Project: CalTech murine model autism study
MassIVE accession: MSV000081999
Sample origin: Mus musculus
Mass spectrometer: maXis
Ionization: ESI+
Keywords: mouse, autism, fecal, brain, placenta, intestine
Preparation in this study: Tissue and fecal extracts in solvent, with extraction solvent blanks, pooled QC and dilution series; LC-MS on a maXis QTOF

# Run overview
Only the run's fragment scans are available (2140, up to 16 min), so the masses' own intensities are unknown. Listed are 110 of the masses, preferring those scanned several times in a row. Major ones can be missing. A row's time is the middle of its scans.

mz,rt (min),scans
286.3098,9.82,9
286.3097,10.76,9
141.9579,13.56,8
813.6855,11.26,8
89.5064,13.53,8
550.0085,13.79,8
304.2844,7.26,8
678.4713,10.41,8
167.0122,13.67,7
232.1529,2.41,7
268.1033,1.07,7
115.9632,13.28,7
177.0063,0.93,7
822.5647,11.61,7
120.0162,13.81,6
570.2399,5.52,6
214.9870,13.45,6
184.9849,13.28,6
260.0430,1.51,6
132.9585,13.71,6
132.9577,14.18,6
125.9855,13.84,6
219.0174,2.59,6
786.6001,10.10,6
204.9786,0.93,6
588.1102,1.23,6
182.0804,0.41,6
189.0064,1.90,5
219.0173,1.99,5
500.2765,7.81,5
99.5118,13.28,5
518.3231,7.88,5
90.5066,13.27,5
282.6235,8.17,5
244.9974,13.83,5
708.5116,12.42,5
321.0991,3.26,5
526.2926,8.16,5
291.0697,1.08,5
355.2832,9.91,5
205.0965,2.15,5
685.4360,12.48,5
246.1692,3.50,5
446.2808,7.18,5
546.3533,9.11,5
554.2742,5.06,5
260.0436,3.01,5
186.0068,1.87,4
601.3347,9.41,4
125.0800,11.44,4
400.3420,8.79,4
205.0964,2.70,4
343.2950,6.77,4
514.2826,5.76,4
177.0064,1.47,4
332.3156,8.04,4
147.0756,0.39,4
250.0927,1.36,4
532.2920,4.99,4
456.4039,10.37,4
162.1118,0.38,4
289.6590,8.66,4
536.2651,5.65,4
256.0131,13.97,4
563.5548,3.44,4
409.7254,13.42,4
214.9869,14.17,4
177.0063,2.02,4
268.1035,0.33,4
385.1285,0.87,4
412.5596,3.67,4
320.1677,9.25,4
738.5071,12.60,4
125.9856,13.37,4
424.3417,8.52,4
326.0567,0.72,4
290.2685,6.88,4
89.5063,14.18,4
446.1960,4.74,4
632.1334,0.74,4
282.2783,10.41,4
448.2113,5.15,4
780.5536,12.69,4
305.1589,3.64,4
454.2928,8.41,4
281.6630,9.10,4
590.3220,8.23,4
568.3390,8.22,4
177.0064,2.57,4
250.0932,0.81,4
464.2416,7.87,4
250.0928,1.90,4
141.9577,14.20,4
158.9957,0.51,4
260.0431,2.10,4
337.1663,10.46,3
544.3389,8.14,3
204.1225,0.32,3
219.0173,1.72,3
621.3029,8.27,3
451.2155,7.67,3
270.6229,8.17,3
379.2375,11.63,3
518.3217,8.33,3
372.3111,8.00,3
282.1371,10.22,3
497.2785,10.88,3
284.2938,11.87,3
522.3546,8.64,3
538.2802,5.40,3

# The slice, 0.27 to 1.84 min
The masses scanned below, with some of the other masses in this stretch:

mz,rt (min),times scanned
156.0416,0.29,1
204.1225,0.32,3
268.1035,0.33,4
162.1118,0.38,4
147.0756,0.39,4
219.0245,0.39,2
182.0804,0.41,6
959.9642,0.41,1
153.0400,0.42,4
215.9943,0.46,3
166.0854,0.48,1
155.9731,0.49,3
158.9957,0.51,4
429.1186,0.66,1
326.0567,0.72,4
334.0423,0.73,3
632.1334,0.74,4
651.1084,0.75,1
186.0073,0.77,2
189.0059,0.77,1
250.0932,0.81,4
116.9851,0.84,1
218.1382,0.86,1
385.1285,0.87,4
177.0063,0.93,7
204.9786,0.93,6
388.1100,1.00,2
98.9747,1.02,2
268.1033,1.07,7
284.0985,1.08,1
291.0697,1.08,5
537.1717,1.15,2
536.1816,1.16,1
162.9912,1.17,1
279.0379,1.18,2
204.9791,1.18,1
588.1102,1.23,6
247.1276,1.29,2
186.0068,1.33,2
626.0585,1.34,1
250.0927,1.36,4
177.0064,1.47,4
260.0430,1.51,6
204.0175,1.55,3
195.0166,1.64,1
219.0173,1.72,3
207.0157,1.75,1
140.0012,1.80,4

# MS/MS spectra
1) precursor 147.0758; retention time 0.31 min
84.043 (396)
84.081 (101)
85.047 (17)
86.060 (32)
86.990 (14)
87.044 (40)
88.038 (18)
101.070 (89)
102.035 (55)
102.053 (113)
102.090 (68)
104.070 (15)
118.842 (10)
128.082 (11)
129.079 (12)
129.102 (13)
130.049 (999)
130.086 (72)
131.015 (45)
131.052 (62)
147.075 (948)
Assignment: Neutral formula C5H10N2O3 ([M+H]+); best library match Glutamine, SMILES NC(=O)CCC(N)C(=O)O. Compound class: Carboxylic acids and derivatives.
Fragment ions:
- 84.043 C4H6NO+ loss of CH5NO2
- 101.070 C4H9N2O+ loss of CH2O2
- 130.049 C5H8NO3+ loss of NH3
- 147.075 C5H11N2O3+ (precursor)

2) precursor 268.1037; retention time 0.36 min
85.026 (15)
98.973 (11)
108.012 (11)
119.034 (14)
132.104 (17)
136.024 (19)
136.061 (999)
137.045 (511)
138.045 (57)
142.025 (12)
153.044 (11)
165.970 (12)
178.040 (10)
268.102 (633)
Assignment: [M+H]+ of C10H13N5O4, probably Adenosine, Nc1ncnc2c1ncn2C1OC(CO)C(O)C1O. Estimated probability 0.82. Likely class: Purine nucleosides.
Fragment ions:
- 137.045 C5H5N4O+ loss of C5H9NO3
- 268.102 C10H14N5O4+ (precursor)
Structure candidates for C10H13N5O4 [M+H]+, most likely first:
- Adenosine, Nc1ncnc2c1ncn2C1OC(CO)C(O)C1O 82%
- none of these 18%

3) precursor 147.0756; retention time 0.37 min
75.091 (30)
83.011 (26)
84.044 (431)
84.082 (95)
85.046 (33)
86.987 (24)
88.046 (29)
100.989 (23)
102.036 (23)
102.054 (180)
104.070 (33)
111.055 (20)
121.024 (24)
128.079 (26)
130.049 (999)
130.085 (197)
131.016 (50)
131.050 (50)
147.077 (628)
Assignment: [M+H]+ of C5H10N2O3, probably Glutamine, NC(=O)CCC(N)C(=O)O. Estimated probability 0.87. Likely class: Carboxylic acids and derivatives.
Fragment ions:
- 84.044 C4H6NO+ loss of CH5NO2
- 102.054 C4H8NO2+ loss of CH3NO
- 130.049 C5H8NO3+ loss of NH3
- 147.077 C5H11N2O3+ (precursor)
Structure candidates for C5H10N2O3 [M+H]+, most likely first:
- Glutamine, NC(=O)CCC(N)C(=O)O 87%
- none of these 13%

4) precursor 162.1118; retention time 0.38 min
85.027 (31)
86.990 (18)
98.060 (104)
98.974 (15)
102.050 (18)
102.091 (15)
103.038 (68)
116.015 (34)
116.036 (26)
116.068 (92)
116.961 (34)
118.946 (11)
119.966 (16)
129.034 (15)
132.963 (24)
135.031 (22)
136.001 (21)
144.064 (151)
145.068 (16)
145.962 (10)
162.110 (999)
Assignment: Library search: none. No formula scored well. Mass differences fit C3H9N to 103.038.

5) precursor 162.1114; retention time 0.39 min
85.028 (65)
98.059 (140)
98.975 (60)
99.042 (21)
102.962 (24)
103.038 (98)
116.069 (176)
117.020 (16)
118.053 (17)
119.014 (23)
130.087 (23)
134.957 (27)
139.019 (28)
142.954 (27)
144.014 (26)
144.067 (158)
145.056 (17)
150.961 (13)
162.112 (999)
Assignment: Ion formula probably C7H16NO3+. A better scan would help confirm this. Estimated probability 0.81.
Fragment ions:
- 85.028 C4H5O2+
- 98.059 C5H8NO+
- 103.038 C4H7O3+ loss of C3H9N
- 116.069 C5H10NO2+ loss of C2H6O
- 130.087 C6H12NO2+ loss of CH4O
- 162.112 C7H16NO3+ (precursor)

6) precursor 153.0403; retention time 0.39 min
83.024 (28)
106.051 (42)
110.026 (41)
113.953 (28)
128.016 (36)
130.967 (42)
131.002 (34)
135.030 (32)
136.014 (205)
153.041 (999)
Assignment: [M+H]+ of C5H4N4O2; best candidate, uncertain: Oxypurinol, O=c1nc2[nH][nH]cc-2c(=O)[nH]1. Estimated probability 0.61.
Fragment ions:
- 83.024 C3H3N2O+ loss of C2H2N2O
- 135.030 C5H3N4O+ loss of H2O
- 153.041 C5H5N4O2+ (precursor)
Structure candidates for C5H4N4O2 [M+H]+, most likely first:
- Oxypurinol, O=c1nc2[nH][nH]cc-2c(=O)[nH]1 61%
- none of these 39%

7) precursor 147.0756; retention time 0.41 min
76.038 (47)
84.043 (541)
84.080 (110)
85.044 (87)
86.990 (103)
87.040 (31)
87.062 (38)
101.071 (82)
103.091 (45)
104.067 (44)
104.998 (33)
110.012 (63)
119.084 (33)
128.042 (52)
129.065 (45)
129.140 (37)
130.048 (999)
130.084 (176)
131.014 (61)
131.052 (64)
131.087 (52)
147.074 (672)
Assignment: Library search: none. No formula scored well. Mass differences fit NH3 to 130.048.

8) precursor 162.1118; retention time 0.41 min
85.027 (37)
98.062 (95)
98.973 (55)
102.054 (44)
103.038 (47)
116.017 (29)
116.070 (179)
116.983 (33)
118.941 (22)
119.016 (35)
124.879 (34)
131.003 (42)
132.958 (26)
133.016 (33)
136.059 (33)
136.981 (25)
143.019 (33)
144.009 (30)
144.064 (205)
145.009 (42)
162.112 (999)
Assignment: Ion formula C7H16NO3+; adduct and structure open. A better scan would help confirm this.

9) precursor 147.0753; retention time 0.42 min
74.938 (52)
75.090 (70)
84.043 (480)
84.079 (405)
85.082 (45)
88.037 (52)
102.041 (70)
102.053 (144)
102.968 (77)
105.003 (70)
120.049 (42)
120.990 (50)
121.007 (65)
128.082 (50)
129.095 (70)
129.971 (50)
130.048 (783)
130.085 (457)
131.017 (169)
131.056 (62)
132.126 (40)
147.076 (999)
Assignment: Ion formula C5H11N2O3+; adduct and structure open. A better scan would help confirm this.

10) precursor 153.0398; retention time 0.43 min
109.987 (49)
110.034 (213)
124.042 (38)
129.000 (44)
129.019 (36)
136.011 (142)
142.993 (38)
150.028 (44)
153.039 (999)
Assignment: [M+H]+ of C5H4N4O2; best candidate, uncertain: Oxypurinol, O=c1nc2[nH][nH]cc-2c(=O)[nH]1.

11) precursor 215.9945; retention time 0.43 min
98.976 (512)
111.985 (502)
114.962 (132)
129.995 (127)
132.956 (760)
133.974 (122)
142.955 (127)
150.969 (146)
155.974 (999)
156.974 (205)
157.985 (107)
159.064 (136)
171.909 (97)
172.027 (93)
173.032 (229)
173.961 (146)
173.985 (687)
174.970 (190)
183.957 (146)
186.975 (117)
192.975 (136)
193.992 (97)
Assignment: Reads as inorganic or metal-containing ion. Estimated probability 0.80.

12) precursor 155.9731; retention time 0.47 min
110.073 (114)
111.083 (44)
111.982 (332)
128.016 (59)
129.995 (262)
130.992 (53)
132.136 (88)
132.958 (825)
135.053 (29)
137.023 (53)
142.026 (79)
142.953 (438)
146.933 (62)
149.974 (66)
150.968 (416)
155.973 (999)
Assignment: Reads as inorganic or metal-containing ion. Estimated probability 0.80.

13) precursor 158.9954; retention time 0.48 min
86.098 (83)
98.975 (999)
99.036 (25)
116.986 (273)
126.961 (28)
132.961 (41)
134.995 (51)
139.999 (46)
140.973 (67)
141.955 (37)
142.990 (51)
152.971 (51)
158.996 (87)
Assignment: Reads as inorganic or metal-containing ion. Estimated probability 0.80.

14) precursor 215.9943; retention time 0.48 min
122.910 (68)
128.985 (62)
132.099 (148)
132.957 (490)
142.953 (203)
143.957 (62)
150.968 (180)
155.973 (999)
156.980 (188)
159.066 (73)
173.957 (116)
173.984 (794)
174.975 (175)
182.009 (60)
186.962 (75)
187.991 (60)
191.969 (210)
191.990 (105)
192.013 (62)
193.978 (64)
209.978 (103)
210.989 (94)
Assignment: Reads as inorganic or metal-containing ion. Estimated probability 0.80.

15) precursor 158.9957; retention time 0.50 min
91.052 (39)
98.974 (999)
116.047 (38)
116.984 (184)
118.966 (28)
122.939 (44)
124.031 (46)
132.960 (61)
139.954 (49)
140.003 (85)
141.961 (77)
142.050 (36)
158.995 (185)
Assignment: Reads as inorganic or metal-containing ion. A better scan would help confirm this. Estimated probability 0.77.

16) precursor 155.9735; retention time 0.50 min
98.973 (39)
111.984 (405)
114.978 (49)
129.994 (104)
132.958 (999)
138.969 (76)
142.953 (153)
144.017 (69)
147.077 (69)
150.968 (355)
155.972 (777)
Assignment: Reads as inorganic or metal-containing ion. Estimated probability 0.80.

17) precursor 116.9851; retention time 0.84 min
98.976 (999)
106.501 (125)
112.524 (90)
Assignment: Ion formula probably C3H2ClN2O+. May be an in-source fragment. Estimated probability 0.54.
Fragment ions:
- 98.976 C3ClN2+ loss of H2O

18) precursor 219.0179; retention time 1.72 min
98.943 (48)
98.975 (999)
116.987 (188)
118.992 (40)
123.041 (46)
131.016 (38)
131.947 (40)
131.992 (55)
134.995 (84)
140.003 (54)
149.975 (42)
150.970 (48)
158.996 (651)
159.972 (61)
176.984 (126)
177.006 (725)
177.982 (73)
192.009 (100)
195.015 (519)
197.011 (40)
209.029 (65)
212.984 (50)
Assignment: Reads as metal adduct ion. Estimated probability 0.79.

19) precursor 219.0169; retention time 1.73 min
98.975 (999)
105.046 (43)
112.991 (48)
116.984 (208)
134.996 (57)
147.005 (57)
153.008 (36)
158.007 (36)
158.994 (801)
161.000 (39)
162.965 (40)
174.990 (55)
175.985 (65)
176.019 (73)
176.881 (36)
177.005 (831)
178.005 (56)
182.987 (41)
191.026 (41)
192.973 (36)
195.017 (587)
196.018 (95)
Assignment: Reads as metal adduct ion. Estimated probability 0.79.

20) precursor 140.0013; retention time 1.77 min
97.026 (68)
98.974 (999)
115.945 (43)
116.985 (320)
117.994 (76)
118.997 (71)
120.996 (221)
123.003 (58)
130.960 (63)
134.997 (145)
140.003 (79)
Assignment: Reads as inorganic or metal-containing ion. Estimated probability 0.80.

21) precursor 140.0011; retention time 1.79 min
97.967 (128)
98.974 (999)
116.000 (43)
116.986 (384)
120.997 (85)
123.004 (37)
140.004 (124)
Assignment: Reads as inorganic or metal-containing ion. Estimated probability 0.80.

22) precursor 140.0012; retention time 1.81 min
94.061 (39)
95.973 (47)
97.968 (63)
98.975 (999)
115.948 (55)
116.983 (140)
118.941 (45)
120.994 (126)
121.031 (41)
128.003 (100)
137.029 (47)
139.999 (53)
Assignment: Reads as inorganic or metal-containing ion. Estimated probability 0.80.

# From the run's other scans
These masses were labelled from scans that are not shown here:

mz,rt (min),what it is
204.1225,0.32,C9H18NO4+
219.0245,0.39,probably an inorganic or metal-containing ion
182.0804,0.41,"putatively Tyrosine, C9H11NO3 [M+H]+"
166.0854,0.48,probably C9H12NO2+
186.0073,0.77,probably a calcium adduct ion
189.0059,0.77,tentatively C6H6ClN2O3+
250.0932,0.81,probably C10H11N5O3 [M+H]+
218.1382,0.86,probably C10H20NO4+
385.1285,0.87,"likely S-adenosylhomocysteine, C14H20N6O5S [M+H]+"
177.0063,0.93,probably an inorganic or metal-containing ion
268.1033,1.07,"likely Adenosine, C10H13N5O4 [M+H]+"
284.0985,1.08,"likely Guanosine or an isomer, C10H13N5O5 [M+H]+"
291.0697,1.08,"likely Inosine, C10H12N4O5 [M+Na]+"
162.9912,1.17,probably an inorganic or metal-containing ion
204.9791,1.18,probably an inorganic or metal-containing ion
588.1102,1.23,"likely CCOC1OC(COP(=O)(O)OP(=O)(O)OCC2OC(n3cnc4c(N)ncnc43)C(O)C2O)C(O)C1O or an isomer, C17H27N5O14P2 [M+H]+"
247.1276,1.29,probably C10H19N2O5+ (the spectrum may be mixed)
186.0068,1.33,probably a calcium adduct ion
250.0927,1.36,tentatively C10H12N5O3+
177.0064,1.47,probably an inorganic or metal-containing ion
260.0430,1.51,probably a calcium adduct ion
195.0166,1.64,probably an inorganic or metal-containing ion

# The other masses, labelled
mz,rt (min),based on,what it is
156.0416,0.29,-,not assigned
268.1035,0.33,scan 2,"likely Adenosine, C10H13N5O4 [M+H]+"
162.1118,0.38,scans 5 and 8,tentatively C7H16NO3+
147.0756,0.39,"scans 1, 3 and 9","putatively Glutamine, C5H10N2O3 [M+H]+"
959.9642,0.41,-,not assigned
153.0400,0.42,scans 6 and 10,"tentatively Oxypurinol, C5H4N4O2 [M+H]+"
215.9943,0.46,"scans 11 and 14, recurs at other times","probably an inorganic or metal-containing ion (perhaps background, or a peak's tail)"
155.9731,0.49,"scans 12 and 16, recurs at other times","probably an inorganic or metal-containing ion (perhaps background, or a peak's tail)"
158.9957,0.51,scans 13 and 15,probably an inorganic or metal-containing ion
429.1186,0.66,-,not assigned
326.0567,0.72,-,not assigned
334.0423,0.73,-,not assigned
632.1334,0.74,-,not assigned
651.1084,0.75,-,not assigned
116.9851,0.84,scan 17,tentatively C3H2ClN2O+
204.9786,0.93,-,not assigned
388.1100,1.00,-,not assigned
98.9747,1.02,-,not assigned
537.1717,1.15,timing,probably [2M+H]+ of the molecule that gives 291.0697 (likely Inosine)
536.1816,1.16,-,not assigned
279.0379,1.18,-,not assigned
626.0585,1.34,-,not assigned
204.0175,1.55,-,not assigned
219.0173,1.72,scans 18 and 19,probably a metal adduct ion
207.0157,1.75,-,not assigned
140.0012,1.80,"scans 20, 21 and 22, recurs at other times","probably an inorganic or metal-containing ion (perhaps background, or a peak's tail)"

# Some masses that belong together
- At 1.08 min, 2 masses probably come from one molecule, likely Inosine (C10H12N4O5): 291.0697 [M+Na]+ and 537.1717 [2M+H]+.